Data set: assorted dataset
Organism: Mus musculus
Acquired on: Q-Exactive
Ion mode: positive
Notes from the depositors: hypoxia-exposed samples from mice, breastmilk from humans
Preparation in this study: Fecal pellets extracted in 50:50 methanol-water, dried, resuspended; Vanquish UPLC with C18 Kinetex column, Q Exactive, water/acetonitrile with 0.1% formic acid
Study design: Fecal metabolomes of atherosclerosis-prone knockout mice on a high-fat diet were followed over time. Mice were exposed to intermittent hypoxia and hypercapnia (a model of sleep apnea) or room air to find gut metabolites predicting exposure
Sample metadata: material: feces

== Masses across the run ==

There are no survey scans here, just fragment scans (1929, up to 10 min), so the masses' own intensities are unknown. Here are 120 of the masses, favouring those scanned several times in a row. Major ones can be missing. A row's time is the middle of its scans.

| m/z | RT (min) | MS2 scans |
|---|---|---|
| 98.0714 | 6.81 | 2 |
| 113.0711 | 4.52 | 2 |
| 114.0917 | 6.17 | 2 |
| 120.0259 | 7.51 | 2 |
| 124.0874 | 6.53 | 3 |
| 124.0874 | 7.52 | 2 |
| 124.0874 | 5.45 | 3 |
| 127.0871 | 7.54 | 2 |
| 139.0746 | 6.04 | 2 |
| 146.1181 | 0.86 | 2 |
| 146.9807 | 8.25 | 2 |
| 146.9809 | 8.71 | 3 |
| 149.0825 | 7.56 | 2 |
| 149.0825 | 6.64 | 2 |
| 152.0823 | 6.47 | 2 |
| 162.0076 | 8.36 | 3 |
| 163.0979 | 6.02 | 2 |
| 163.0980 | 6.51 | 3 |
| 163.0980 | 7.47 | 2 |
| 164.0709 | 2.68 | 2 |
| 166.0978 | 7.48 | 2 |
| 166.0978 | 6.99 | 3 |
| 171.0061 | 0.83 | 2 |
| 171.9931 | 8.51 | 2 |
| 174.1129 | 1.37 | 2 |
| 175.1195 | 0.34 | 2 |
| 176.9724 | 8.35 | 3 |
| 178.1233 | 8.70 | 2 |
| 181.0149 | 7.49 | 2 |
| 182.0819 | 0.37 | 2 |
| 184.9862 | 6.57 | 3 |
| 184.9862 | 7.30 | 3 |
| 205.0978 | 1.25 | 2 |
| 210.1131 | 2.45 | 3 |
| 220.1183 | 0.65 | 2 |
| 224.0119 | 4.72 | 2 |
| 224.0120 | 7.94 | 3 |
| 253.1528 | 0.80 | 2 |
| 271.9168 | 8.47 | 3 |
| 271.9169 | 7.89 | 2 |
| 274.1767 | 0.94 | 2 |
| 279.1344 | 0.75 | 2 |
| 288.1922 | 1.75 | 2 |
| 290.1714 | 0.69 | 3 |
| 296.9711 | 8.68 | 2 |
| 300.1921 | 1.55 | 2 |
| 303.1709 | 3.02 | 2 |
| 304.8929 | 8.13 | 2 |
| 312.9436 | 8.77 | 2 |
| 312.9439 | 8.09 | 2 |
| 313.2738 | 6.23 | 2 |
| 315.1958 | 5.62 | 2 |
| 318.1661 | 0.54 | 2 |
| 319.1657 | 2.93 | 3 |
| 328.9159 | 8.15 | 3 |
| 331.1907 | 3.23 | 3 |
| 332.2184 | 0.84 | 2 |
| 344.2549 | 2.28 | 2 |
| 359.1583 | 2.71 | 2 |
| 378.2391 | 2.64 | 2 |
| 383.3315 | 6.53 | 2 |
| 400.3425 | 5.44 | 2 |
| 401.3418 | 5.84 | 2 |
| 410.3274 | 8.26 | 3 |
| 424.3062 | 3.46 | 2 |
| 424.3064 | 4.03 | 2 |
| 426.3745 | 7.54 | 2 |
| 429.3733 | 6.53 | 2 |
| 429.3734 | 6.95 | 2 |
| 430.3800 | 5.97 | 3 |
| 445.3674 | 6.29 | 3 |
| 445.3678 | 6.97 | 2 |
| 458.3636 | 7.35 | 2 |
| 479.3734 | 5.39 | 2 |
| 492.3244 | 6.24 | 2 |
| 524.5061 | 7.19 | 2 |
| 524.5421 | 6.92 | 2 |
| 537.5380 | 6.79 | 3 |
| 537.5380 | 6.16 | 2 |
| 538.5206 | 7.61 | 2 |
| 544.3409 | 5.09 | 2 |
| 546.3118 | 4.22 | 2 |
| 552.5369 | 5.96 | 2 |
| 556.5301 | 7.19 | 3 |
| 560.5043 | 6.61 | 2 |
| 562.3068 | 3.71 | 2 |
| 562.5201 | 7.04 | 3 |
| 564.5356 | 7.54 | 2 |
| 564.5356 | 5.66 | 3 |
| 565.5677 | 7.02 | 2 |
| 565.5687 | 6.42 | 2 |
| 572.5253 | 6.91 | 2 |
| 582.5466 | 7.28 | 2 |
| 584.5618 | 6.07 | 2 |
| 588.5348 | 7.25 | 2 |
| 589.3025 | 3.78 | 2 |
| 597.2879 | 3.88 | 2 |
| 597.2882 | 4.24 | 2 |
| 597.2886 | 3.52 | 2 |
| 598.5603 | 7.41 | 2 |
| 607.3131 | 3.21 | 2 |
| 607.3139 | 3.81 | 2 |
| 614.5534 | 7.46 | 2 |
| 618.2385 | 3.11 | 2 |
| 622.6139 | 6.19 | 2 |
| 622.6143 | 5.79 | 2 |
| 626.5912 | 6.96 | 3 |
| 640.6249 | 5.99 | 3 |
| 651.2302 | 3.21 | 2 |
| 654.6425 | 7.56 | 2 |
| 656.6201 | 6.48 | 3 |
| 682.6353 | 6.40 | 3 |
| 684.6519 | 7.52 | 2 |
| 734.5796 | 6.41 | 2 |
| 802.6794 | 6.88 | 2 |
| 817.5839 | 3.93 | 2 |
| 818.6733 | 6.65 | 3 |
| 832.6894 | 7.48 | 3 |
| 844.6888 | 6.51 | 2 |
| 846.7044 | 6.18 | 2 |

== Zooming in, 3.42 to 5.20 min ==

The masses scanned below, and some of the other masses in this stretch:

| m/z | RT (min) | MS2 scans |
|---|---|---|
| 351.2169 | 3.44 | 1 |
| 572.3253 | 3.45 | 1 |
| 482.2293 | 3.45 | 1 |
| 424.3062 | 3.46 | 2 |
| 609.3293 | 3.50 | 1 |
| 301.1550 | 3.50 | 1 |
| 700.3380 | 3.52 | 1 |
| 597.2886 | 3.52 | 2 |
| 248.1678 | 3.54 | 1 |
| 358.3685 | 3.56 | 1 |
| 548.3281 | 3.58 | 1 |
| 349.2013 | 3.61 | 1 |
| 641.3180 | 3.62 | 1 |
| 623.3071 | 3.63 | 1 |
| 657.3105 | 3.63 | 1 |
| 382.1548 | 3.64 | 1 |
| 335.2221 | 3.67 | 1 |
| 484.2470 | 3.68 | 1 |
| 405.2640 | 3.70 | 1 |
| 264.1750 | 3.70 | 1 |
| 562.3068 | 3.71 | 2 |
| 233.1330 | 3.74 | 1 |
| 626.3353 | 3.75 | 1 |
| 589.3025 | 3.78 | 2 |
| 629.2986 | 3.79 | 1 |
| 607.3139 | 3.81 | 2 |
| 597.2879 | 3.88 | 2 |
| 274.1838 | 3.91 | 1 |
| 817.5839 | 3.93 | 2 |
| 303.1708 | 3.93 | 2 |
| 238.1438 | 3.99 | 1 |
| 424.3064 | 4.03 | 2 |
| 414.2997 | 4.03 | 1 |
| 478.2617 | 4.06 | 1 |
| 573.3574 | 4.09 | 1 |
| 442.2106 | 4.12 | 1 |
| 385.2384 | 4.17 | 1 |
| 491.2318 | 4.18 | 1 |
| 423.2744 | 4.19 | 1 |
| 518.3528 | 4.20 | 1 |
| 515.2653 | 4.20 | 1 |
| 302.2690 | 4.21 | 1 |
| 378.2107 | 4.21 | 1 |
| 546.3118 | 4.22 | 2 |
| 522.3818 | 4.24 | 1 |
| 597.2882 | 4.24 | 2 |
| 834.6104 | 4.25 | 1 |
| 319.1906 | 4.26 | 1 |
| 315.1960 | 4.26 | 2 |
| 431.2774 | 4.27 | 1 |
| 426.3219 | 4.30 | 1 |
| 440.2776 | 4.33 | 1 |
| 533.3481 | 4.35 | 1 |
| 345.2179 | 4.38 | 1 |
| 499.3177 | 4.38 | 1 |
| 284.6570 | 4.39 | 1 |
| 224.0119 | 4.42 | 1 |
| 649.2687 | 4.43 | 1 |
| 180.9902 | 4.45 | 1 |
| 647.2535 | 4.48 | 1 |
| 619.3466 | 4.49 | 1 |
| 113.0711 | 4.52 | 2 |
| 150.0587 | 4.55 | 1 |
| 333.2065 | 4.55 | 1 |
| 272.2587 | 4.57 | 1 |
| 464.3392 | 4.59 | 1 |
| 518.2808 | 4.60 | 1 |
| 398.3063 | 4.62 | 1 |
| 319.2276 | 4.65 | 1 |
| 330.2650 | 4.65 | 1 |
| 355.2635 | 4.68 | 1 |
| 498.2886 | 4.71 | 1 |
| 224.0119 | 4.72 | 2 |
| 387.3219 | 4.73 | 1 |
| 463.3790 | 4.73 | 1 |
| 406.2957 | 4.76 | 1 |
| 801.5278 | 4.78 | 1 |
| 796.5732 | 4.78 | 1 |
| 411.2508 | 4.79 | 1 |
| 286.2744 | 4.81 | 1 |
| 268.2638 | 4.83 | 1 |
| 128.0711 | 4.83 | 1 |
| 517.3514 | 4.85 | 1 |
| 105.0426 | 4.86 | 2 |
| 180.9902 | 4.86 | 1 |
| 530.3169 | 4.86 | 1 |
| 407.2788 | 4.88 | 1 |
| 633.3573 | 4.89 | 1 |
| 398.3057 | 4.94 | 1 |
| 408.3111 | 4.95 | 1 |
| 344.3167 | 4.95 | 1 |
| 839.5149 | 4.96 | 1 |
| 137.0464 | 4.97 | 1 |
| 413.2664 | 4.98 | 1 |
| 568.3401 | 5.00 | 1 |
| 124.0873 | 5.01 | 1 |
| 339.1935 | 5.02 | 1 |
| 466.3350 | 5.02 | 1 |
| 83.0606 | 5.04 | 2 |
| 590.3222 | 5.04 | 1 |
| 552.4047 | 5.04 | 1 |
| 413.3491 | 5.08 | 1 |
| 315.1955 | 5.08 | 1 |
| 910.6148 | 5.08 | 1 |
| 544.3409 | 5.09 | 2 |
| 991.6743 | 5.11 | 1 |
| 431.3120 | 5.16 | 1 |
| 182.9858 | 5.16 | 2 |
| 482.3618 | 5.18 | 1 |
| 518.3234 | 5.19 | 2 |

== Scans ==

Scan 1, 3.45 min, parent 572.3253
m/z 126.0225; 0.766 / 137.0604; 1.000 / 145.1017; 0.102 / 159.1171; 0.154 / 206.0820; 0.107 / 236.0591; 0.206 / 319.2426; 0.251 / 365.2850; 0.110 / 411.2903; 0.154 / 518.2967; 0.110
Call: C29H50NO8S+; most likely C29H49NO8S as [M+H]+. No structure assigned. (p = 0.72).
Peak formulas, by exact mass: 518.2967 C29H44NO5S+ | 411.2903 C27H39O3+ | 365.2850 C26H37O+ | 236.0591 C8H14NO5S+ | 206.0820 C11H12NO3+ | 159.1171 C12H15+ | 145.1017 C11H13+ | 137.0604 C8H9O2+ | 126.0225 C2H8NO3S+

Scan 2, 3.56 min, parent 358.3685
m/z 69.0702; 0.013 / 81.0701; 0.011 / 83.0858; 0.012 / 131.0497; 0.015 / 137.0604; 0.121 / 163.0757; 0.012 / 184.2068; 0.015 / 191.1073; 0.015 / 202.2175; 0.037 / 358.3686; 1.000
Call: Best ion formula, uncertain: C22H48NO2+.

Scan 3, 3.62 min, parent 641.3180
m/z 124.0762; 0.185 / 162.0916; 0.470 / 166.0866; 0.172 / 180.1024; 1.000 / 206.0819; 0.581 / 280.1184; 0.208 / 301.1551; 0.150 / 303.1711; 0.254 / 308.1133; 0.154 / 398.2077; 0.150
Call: Best ion formula, uncertain: C33H45N4O9+. Another ion of the same compound would help confirm this. (p = 0.70).
Peak formulas, by exact mass: 398.2077 C22H28N3O4+ | 308.1133 C15H18NO6+ | 303.1711 C17H23N2O3+ | 301.1551 C17H21N2O3+ | 280.1184 C14H18NO5+ | 206.0819 C11H12NO3+ | 180.1024 C10H14NO2+ | 166.0866 C9H12NO2+ | 162.0916 C10H12NO+ | 124.0762 C7H10NO+

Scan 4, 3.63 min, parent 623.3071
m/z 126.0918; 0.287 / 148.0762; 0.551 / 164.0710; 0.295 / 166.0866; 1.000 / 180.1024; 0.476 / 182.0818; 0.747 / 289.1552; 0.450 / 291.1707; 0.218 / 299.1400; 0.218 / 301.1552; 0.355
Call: C33H43N4O8+; most likely C33H42N4O8 as [M+H]+. No structure assigned. (p = 0.78). Likely class: Tetrapyrroles and derivatives.
Peak formulas, by exact mass: 301.1552 C17H21N2O3+ | 299.1400 C17H19N2O3+ | 291.1707 C16H23N2O3+ | 289.1552 C16H21N2O3+ | 182.0818 C9H12NO3+ | 180.1024 C10H14NO2+ | 166.0866 C9H12NO2+ | 164.0710 C9H10NO2+ | 148.0762 C9H10NO+ | 126.0918 C7H12NO+

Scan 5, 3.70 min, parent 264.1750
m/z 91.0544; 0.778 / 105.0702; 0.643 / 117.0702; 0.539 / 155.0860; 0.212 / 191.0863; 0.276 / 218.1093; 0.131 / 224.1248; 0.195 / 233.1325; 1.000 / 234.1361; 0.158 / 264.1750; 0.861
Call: Likely Nortriptyline, CNCCC=C1c2ccccc2CCc2ccccc21 (C19H21N, [M+H]+). (p = 0.73).
Candidates for C19H21N [M+H]+, with the chance of each: 0.73 Nortriptyline, CNCCC=C1c2ccccc2CCc2ccccc21 | 0.27 not listed
Peak formulas, by exact mass: 264.1750 C19H22N+ precursor | 233.1325 C18H17+ | 218.1093 C17H14+• | 191.0863 C15H11+ | 155.0860 C12H11+ | 117.0702 C9H9+ | 105.0702 C8H9+ | 91.0544 C7H7+ benzyl/tropylium

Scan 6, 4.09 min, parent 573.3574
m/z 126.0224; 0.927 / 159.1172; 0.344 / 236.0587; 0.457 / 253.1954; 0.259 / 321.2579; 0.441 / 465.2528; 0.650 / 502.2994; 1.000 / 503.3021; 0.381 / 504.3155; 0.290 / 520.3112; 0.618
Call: C29H53N2O7S+; most likely C29H49NO7S as [M+NH4]+. No structure assigned. (p = 0.90).
Peak formulas, by exact mass: 520.3112 C29H46NO5S+ | 502.2994 C29H44NO4S+ | 321.2579 C16H37N2O2S+ | 253.1954 C19H25+ | 159.1172 C12H15+ | 126.0224 C2H8NO3S+

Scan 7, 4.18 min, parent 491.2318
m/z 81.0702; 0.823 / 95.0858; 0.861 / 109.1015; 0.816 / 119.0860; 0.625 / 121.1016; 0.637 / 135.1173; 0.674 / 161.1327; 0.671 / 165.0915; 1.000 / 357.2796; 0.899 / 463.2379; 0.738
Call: Mass differences fit CO to 463.2379. By mass alone: 161.1327 C12H17+, 135.1173 C10H15+, 121.1016 C9H13+, 119.0860 C9H11+, 109.1015 C8H13+, 95.0858 C7H11+, 81.0702 C6H9+.

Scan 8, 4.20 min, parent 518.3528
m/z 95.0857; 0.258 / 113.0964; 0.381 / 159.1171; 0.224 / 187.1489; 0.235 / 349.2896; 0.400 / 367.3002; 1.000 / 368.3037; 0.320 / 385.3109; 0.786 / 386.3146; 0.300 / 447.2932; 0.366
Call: By mass alone: 159.1171 C12H15+, 113.0964 C7H13O+, 95.0857 C7H11+.

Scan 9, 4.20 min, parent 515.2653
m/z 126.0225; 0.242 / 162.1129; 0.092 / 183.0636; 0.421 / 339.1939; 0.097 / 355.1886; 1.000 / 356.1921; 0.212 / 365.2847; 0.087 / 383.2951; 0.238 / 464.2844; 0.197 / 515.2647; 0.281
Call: By mass alone: 162.1129 C7H16NO3+.

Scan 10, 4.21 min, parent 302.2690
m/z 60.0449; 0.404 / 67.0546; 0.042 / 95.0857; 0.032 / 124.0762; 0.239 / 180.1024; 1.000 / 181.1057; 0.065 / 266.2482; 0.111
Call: C17H36NO3+; most likely C17H35NO3 as [M+H]+. No structure assigned. Much of the strong signal is not assigned to this ion.

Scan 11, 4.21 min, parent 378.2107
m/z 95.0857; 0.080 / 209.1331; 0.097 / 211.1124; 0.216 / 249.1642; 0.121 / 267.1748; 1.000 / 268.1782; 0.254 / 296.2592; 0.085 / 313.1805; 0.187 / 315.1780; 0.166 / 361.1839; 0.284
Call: Best ion formula, uncertain: C21H32NO3S+. (p = 0.70).
Peak formulas, by exact mass: 361.1839 C21H29O3S+ | 315.1780 C20H27OS+ | 313.1805 C20H25O3+ | 267.1748 C19H23O+ | 249.1642 C19H21+ | 211.1124 C15H15O+ | 209.1331 C16H17+ | 95.0857 C7H11+

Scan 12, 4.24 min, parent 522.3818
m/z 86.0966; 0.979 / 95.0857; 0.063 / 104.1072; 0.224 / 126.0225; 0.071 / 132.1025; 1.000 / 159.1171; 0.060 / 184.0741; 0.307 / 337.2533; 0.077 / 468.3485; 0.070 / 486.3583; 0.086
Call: By mass alone: 159.1171 C12H15+, 132.1025 C6H14NO2+, 104.1072 C5H14NO+, 95.0857 C7H11+, 86.0966 C5H12N+. Commonly read as 104.1072 (choline), though other structures fit.

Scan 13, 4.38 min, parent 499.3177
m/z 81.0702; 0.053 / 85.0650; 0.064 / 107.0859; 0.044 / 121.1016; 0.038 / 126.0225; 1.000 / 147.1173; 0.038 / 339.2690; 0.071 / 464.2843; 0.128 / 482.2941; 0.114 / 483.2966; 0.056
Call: Best ion formula, uncertain: C26H47N2O5S+. (p = 0.65).
Candidates, with the chance of each: 0.09 CC(CCC(=O)NCCS(=O)(=O)O)C1CCC2C3CC=C4CC(O)CCC4(C)C3CCC12C as [M+NH4]+ | 0.03 CC(CCC(=O)NCCS(=O)(=O)O)C1CCC2C3C(O)CC4CC=CCC4(C)C3CCC12C as [M+NH4]+ (in silico) | 0.03 CC(CCC(=O)NCCS(=O)(=O)O)C1CCC2C3C(O)CC4CC(N)CCC4(C)C3CCC12C as [M+H]+ | 0.85 not listed
Peak formulas, by exact mass: 482.2941 C26H44NO5S+ | 464.2843 C26H42NO4S+ | 339.2690 C24H35O+ | 126.0225 C2H8NO3S+ | 107.0859 C8H11+ | 85.0650 C5H9O+ | 81.0702 C6H9+

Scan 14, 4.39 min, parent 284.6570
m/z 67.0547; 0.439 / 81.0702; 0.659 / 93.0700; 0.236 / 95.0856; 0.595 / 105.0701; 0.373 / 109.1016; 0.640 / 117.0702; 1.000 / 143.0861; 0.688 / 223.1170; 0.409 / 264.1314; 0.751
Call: By mass alone: 81.0702 C6H9+, 67.0547 C5H7+.

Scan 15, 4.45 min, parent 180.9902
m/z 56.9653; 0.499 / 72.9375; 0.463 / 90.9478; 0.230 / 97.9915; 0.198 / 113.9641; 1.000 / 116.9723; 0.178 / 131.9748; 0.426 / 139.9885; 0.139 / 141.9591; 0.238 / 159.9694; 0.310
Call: Reads as inorganic or metal-containing ion. (p = 0.80)

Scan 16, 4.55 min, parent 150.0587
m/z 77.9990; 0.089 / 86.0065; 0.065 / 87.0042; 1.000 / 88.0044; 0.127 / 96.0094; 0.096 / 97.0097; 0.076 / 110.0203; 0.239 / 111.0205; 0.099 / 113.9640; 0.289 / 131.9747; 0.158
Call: Ion formula C5H12NO2S+; adduct and structure open. Much of the strong signal is not assigned to this ion.

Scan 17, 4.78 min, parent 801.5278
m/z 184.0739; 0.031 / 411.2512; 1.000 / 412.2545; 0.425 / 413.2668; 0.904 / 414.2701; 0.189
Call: Best ion formula, uncertain: C48H74NaO8+. Another ion of the same compound would help confirm this. (p = 0.70).
Peak formulas, by exact mass: 413.2668 C24H38NaO4+ | 411.2512 C24H36NaO4+

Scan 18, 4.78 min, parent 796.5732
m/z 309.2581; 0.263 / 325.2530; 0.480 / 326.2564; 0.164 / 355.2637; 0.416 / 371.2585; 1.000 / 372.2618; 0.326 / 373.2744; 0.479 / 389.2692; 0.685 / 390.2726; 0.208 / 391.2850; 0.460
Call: Best ion formula, uncertain: C48H78NO8+. (p = 0.61).
Candidates for C48H74O8 [M+NH4]+, with the chance of each: 0.13 CC(CCC(=O)O)C1CCC2C3CCC4CC(OC(=O)CCC(C)C5CCC6C7C(O)CC8CC(O)CCC8(C)C7CC(=O)C56C)CCC4(C)C3CC(=O)C12C (in silico) | 0.87 not listed
Peak formulas, by exact mass: 391.2850 C24H39O4+ | 389.2692 C24H37O4+ | 373.2744 C24H37O3+ | 371.2585 C24H35O3+ | 355.2637 C24H35O2+ | 325.2530 C23H33O+ | 309.2581 C23H33+

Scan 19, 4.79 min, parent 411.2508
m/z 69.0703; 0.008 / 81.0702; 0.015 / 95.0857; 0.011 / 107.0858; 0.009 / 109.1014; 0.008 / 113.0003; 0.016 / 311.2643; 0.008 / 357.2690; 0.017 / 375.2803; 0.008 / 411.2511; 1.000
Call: Best ion formula, uncertain: C24H36NaO4+. (p = 0.51).
Candidates for C24H36O4 [M+Na]+, with the chance of each: 0.37 3,12-Diketocholanic acid, CC(CCC(=O)O)C1CCC2C3CCC4CC(=O)CCC4(C)C3CC(=O)C12C | 0.63 not listed
Peak formulas, by exact mass: 411.2511 C24H36NaO4+ precursor | 109.1014 C8H13+ | 107.0858 C8H11+ | 95.0857 C7H11+ | 81.0702 C6H9+ | 69.0703 C5H9+

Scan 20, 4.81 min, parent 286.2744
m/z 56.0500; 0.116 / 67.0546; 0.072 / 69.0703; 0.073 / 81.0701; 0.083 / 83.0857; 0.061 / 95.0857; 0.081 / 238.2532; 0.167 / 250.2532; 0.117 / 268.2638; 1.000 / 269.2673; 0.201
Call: C17H36NO2+; most likely C17H35NO2 as [M+H]+. No structure assigned. (p = 0.96).
Peak formulas, by exact mass: 268.2638 C17H34NO+ | 250.2532 C17H32N+ | 238.2532 C16H32N+ | 95.0857 C7H11+ | 83.0857 C6H11+ | 81.0701 C6H9+ | 69.0703 C5H9+ | 67.0546 C5H7+ | 56.0500 C3H6N+

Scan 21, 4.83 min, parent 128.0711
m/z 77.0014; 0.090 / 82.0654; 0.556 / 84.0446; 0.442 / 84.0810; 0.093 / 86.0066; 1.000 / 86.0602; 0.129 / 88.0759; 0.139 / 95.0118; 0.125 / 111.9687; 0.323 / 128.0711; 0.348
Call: Best ion formula, uncertain: C6H10NO2+.

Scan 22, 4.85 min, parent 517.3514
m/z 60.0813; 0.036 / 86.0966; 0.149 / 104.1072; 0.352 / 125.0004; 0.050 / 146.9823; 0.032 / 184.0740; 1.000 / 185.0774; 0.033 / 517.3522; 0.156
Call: By mass alone: 104.1072 C5H14NO+, 86.0966 C5H12N+. Commonly read as 104.1072 (choline), though other structures fit.

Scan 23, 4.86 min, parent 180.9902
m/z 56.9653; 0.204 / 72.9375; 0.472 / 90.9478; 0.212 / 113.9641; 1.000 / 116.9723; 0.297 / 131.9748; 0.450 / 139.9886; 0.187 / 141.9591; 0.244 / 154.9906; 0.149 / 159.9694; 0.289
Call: Reads as inorganic or metal-containing ion. (p = 0.80)

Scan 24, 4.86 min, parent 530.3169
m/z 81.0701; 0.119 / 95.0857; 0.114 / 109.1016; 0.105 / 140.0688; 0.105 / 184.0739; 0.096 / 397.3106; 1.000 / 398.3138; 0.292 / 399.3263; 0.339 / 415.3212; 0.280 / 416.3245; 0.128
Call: By mass alone: 109.1016 C8H13+, 95.0857 C7H11+, 81.0701 C6H9+.

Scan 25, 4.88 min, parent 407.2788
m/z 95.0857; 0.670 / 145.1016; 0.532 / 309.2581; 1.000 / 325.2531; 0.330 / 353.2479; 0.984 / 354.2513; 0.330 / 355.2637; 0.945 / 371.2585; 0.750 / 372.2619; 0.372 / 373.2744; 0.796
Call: C24H39O5+; most likely C24H38O5 as [M+H]+. No structure assigned. (p = 0.86).
Candidates for C24H38O5 [M+H]+, with the chance of each: 0.18 3-Dehydrocholic acid, CC(CCC(=O)O)C1CCC2C3C(O)CC4CC(=O)CCC4(C)C3CC(O)C12C | 0.08 6alpha,7alpha-Dihydroxy-3-oxo-5beta-cholan-24-oic Acid, CC(CCC(=O)O)C1CCC2C3C(O)C(O)C4CC(=O)CCC4(C)C3CCC12C | 0.04 CC(CCC(=O)O)C1CCC2C3C(O)CC4CC(O)CCC4(C)C3C(=O)CC12C | 0.03 CC(CCC(=O)O)C1CC(=O)C2C3CCC4CC(O)CCC4(C)C3CC(O)C12C | 0.67 not listed
Peak formulas, by exact mass: 371.2585 C24H35O3+ | 353.2479 C24H33O2+ | 325.2531 C23H33O+ | 309.2581 C23H33+ | 145.1016 C11H13+ | 95.0857 C7H11+

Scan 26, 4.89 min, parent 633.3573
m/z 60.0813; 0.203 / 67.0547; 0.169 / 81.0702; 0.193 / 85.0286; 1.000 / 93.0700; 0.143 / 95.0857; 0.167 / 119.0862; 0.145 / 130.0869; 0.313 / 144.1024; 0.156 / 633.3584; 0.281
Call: By mass alone: 144.1024 C7H14NO2+, 130.0869 C6H12NO2+, 119.0862 C9H11+, 95.0857 C7H11+, 93.0700 C7H9+, 85.0286 C4H5O2+, 81.0702 C6H9+, 67.0547 C5H7+, 60.0813 C3H10N+. Commonly read as 85.0286 (the acylcarnitine marker), though other structures fit. Tentative formulas, best first: C34H53N2O7S+, score 0.37.

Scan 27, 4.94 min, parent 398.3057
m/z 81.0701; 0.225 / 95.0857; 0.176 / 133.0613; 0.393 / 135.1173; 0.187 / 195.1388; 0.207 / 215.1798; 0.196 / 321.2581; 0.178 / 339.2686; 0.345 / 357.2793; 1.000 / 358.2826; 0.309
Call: Best ion formula, uncertain: C26H40NO2+. (p = 0.65).
Candidates for C26H43NO4 [M+H-2H2O]+, with the chance of each: 0.10 CC(=O)NC1CC2CC(O)CCC2(C)C2CCC3(C)C(C(C)CCC(=O)O)CCC3C12 | 0.07 CC(=O)NC1CCC2(C)C(C1)CC(O)C1C2CCC2(C)C(C(C)CCC(=O)O)CCC12 (in silico) | 0.83 not listed
Peak formulas, by exact mass: 357.2793 C24H37O2+ | 339.2686 C24H35O+ | 321.2581 C24H33+ | 215.1798 C16H23+ | 195.1388 C12H19O2+ | 135.1173 C10H15+ | 95.0857 C7H11+ | 81.0701 C6H9+

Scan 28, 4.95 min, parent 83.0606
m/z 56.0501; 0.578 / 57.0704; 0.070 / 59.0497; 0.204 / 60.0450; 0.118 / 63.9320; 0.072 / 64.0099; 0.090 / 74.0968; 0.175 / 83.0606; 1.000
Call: Ion formula C4H7N2+; adduct and structure open. Possibly formed in the source.

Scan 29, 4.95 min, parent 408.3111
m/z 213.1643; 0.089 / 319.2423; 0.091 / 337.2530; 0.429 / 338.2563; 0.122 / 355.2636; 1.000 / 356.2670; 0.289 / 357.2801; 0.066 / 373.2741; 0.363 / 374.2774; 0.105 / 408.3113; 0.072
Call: [M+NH4]+ of C24H38O4; a weak lead is 7alpha-hydroxy-3-oxo-5beta-cholan-24-oate, CC(CCC(=O)O)C1CCC2C3C(O)CC4CC(=O)CCC4(C)C3CCC12C or something close to it. (p = 0.69).
Candidates for C24H38O4 [M+NH4]+, with the chance of each: 0.36 7alpha-hydroxy-3-oxo-5beta-cholan-24-oate, CC(CCC(=O)O)C1CCC2C3C(O)CC4CC(=O)CCC4(C)C3CCC12C | 0.24 12alpha-hydroxy-3-oxo-5beta-cholan-24-oate, CC(CCC(=O)O)C1CCC2C3CCC4CC(=O)CCC4(C)C3CC(O)C12C | 0.06 3beta-Hydroxy-11-oxo-5beta-cholan-24-oic Acid, CC(CCC(=O)O)C1CCC2C3CCC4CC(O)CCC4(C)C3C(=O)CC12C | 0.05 CC(CCC(=O)O)C1CCC2C3CC(=O)C4CC(O)CCC4(C)C3CCC12C | 0.29 not listed
Peak formulas, by exact mass: 408.3113 C24H42NO4+ precursor | 373.2741 C24H37O3+ | 355.2636 C24H35O2+ | 337.2530 C24H33O+ | 319.2423 C24H31+ | 213.1643 C16H21+

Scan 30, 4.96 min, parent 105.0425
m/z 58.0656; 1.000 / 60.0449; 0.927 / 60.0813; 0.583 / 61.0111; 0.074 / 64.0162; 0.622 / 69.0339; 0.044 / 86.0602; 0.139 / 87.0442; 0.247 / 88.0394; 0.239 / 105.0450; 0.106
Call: Ion formula C4H6N2Na+; adduct and structure open. Another ion of the same compound would help confirm this.

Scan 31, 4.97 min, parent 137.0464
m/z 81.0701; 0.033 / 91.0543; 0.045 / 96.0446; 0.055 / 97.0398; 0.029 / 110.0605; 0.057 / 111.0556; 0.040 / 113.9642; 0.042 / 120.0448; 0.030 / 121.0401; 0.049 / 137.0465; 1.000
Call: Best ion formula, uncertain: C5H5N4O+. This scan alone may not settle the call.

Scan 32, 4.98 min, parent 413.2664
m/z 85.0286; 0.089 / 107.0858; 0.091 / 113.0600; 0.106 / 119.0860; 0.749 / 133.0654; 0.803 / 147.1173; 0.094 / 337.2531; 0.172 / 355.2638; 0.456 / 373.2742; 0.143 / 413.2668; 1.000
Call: Elutes with scan 29, and together they fit one molecule, C24H38O4, as [M+NH4]+ there and [M+Na]+ here. That would make the ion C24H38NaO4+.
Peak formulas, by exact mass: 413.2668 C24H38NaO4+ precursor | 373.2742 C24H37O3+ | 355.2638 C24H35O2+ | 337.2531 C24H33O+ | 147.1173 C11H15+ | 133.0654 C9H9O+ | 119.0860 C9H11+ | 113.0600 C6H9O2+ | 107.0858 C8H11+ | 85.0286 C4H5O2+

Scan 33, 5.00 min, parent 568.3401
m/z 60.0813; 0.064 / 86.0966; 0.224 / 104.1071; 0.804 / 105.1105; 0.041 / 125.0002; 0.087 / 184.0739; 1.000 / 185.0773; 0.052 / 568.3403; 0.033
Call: Fragments are those of a lysophosphatidylcholine. Mass fits LPC 22:6, C30H50NO7P, as [M+H]+.
Peak formulas, by exact mass: 568.3403 C30H51NO7P+ precursor | 184.0739 C5H15NO4P+ | 125.0002 C2H6O4P+ | 104.1071 C5H14NO+ | 86.0966 C5H12N+ | 60.0813 C3H10N+

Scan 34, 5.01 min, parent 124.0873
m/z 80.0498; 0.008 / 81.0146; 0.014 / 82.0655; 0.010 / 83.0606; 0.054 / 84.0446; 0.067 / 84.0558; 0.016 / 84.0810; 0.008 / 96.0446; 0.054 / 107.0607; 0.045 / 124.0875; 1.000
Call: Ion formula C6H10N3+; adduct and structure open.

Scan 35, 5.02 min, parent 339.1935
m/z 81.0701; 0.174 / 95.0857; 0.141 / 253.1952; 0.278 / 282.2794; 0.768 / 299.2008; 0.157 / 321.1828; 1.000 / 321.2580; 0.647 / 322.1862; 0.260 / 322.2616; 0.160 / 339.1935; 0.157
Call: C20H28NaO3+; most likely C20H28O3 as [M+Na]+. No structure assigned. (p = 0.83).
Candidates for C20H28O3 [M+Na]+, with the chance of each: 0.24 CC(C)(O)c1ccc2c(c1)CCC1C(C)(C(=O)O)CCCC21C | 0.21 CC(C)c1ccc2c(c1)C(O)CC1C(C)(C(=O)O)CCCC21C | 0.55 not listed
Peak formulas, by exact mass: 339.1935 C20H28NaO3+ precursor | 321.1828 C20H26NaO2+ | 299.2008 C20H27O2+ | 253.1952 C19H25+ | 95.0857 C7H11+ | 81.0701 C6H9+

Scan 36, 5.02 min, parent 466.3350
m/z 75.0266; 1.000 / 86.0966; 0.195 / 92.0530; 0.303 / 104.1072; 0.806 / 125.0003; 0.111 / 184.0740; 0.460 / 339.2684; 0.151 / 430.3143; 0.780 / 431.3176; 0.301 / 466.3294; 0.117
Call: Mass differences fit 2 H2O to 430.3143. Tentative formulas, best first: C27H48NO3S+, score 0.67. Top candidate: [M+H]+ of C27H47NO3S. Under C27H48NO3S+: fragment formulas: 430.3143 C27H44NOS+, 339.2684 C24H35O+, 104.1072 C5H14NO+, 92.0530 C3H10NS+, 86.0966 C5H12N+, 75.0266 C3H7S+. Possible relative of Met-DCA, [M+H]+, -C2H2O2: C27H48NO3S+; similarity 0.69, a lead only.

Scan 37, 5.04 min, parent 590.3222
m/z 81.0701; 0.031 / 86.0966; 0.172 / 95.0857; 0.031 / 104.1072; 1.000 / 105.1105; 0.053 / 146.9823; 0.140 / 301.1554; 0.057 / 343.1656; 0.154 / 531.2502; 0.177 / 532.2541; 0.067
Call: Elutes with scan 33, and together they fit one molecule, C30H50NO7P, as [M+H]+ there and [M+Na]+ here. Tentatively the lipid LPC 22:6 (C30H50NO7P, [M+Na]+). (p = 0.68).
Peak formulas, by exact mass: 531.2502 C27H41NaO7P+ | 343.1656 C15H29NaO5P+ | 301.1554 C13H27NaO4P+ | 146.9823 C2H5NaO4P+ | 104.1072 C5H14NO+ | 86.0966 C5H12N+

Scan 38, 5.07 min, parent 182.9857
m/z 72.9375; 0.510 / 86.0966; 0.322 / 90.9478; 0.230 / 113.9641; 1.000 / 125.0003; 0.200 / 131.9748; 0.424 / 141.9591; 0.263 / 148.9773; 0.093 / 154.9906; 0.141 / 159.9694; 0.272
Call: Reads as inorganic or metal-containing ion. (p = 0.80)

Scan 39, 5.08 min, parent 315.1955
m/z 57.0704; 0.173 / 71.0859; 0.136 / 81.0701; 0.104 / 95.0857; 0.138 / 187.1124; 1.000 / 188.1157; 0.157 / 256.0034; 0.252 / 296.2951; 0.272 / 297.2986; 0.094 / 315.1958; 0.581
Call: [M+H]+ of C20H26O3; best candidate, uncertain: CC(C)c1ccc2c(c1)C(=O)CC1C(C)(C(=O)O)CCCC21C. (p = 0.51). Likely class: Prenol lipids.
Candidates for C20H26O3 [M+H]+, with the chance of each: 0.51 CC(C)c1ccc2c(c1)C(=O)CC1C(C)(C(=O)O)CCCC21C | 0.08 CC(C)c1ccc2c(c1)C(=O)CC1C(C)(OC=O)CCCC21C | 0.05 CC(C)c1ccc2c(c1)C(=O)CC1(C)C(C(=O)O)CCCC21C | 0.36 not listed
Peak formulas, by exact mass: 315.1958 C20H27O3+ precursor | 187.1124 C13H15O+ | 95.0857 C7H11+ | 81.0701 C6H9+ | 71.0859 C5H11+ | 57.0704 C4H9+

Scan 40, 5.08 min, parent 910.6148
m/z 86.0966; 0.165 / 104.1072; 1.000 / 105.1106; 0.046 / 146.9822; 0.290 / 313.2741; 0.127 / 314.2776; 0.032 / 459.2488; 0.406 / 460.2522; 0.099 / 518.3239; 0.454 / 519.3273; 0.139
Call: By mass alone: 104.1072 C5H14NO+, 86.0966 C5H12N+. Commonly read as 104.1072 (choline), though other structures fit.

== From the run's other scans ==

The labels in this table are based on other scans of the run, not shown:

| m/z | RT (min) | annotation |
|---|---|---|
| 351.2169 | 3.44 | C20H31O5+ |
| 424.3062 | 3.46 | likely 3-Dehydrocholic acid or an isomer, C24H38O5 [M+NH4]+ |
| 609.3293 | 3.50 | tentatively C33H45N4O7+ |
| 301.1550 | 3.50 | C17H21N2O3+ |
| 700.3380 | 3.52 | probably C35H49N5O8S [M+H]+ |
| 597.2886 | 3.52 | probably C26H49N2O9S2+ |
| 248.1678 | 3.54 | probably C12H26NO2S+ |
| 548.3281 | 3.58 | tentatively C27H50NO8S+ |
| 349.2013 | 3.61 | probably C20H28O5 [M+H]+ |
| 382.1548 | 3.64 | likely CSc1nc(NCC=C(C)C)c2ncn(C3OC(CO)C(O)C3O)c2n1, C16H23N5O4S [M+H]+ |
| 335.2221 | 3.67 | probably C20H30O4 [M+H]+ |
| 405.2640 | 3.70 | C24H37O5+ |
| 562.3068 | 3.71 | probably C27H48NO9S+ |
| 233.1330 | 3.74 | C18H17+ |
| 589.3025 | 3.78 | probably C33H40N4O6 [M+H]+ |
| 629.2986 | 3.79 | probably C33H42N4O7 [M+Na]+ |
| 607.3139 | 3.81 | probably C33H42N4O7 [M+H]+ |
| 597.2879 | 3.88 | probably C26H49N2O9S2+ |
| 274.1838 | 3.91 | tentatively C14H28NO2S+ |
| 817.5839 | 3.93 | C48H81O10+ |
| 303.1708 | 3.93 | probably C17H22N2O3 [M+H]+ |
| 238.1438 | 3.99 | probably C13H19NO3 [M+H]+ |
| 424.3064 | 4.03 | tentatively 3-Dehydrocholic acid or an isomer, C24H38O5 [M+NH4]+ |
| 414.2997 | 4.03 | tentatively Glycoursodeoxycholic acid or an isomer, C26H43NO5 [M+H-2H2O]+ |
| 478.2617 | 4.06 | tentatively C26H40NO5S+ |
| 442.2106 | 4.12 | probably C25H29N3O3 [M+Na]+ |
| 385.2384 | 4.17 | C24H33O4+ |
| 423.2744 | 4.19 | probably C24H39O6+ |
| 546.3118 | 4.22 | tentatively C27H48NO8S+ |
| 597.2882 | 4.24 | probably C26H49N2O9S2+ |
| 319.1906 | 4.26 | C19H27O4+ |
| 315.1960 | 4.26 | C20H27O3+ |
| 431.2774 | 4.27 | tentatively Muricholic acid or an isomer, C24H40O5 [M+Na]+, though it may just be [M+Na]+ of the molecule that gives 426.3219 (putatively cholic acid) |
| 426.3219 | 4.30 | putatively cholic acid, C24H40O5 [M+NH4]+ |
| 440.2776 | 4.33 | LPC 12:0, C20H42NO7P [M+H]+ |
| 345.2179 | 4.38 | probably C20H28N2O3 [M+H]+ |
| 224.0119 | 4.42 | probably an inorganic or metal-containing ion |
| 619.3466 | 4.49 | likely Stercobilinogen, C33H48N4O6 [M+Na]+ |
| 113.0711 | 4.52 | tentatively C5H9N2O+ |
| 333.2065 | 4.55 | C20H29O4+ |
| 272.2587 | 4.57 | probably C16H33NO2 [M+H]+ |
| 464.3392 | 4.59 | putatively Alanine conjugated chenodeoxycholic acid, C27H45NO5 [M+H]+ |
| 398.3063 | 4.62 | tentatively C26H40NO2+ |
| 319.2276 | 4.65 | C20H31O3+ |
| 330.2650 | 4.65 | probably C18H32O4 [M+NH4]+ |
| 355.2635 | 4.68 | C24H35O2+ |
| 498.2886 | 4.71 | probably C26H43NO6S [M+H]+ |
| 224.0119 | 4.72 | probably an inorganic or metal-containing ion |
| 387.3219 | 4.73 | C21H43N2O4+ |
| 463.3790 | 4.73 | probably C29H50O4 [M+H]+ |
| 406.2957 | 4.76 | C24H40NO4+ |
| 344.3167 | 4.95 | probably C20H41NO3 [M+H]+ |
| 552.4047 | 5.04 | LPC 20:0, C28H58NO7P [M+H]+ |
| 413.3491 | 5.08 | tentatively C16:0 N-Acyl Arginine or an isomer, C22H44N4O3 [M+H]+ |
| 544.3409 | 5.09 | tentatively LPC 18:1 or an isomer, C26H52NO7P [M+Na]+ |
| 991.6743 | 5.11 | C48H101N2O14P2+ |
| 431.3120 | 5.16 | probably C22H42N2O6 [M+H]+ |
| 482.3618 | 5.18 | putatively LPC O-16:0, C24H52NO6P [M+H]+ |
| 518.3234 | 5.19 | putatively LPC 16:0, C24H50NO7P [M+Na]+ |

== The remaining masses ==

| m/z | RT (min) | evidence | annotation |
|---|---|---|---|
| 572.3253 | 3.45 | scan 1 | probably C29H49NO8S [M+H]+ |
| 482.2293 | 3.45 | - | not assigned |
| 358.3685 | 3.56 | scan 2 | tentatively C22H48NO2+ |
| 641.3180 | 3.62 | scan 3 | tentatively C33H45N4O9+ |
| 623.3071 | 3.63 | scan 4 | probably C33H42N4O8 [M+H]+ |
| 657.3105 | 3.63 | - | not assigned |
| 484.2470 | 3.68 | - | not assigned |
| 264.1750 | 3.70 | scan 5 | likely Nortriptyline, C19H21N [M+H]+ |
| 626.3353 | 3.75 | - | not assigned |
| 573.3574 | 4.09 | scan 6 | probably C29H49NO7S [M+NH4]+ |
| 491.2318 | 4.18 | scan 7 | not assigned |
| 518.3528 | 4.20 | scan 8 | not assigned |
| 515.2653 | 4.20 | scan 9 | not assigned |
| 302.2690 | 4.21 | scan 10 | probably C17H35NO3 [M+H]+ (the spectrum may be mixed) |
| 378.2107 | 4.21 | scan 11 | tentatively C21H32NO3S+ |
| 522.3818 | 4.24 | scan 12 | not assigned |
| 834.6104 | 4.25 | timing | probably [2M+NH4]+ of the molecule that gives 426.3219 (putatively cholic acid) |
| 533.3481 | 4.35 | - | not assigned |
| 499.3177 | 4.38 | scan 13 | tentatively C26H47N2O5S+ |
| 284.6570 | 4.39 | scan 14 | not assigned |
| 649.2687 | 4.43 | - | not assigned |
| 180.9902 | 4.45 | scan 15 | probably an inorganic or metal-containing ion |
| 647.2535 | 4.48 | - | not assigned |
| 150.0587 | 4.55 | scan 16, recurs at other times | probably C5H12NO2S+ (the spectrum may be mixed) (perhaps background, or a peak's tail) |
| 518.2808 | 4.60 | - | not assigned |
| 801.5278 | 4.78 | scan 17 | tentatively C48H74NaO8+ |
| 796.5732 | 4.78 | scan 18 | tentatively C48H78NO8+ |
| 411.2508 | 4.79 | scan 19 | tentatively C24H36NaO4+ |
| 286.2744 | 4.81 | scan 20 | probably C17H35NO2 [M+H]+ |
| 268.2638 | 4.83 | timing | probably [M+H-H2O]+ of the molecule that gives 286.2744 (C17H35NO2) |
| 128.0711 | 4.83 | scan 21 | tentatively C6H10NO2+ |
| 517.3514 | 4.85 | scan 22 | not assigned |
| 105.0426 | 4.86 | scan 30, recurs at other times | probably C4H6N2Na+ (perhaps background, or a peak's tail) |
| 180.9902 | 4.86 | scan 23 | probably an inorganic or metal-containing ion |
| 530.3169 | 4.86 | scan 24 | not assigned |
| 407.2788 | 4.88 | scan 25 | probably C24H38O5 [M+H]+ |
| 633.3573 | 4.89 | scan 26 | not assigned |
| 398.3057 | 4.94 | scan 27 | tentatively C26H40NO2+ |
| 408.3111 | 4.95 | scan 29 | tentatively 7alpha-hydroxy-3-oxo-5beta-cholan-24-oate or an isomer, C24H38O4 [M+NH4]+ |
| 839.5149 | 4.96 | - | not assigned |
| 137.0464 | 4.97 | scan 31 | tentatively C5H5N4O+ |
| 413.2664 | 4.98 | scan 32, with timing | probably [M+Na]+ of the molecule that gives 408.3111 (tentatively 7alpha-hydroxy-3-oxo-5beta-cholan-24-oate or an isomer) |
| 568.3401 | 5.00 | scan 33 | LPC 22:6, C30H50NO7P [M+H]+ |
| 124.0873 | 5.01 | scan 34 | probably C6H10N3+ |
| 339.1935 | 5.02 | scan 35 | probably C20H28O3 [M+Na]+ |
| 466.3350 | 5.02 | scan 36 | not assigned |
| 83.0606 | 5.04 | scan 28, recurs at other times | probably C4H7N2+ (perhaps background, or a peak's tail) |
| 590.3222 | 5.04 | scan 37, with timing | probably [M+Na]+ of the molecule that gives 568.3401 (LPC 22:6) |
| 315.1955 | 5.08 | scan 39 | tentatively CC(C)c1ccc2c(c1)C(=O)CC1C(C)(C(=O)O)CCCC21C, C20H26O3 [M+H]+ |
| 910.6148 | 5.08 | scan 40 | not assigned |
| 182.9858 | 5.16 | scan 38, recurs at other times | probably an inorganic or metal-containing ion (perhaps background, or a peak's tail) |

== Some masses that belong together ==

- At 4.30 min, 2 masses probably come from one molecule, putatively cholic acid (C24H40O5): 426.3219 [M+NH4]+ and 834.6104 [2M+NH4]+.
- At 4.81 min, 2 masses probably come from one molecule, C17H35NO2: 286.2744 [M+H]+ and 268.2638 [M+H-H2O]+.
- At 4.95 min, 2 masses probably come from one molecule, tentatively 7alpha-hydroxy-3-oxo-5beta-cholan-24-oate or an isomer (C24H38O4): 408.3111 [M+NH4]+ and 413.2664 [M+Na]+.
- At 5.00 min, 2 masses probably come from one molecule, LPC 22:6 (C30H50NO7P): 568.3401 [M+H]+ and 590.3222 [M+Na]+.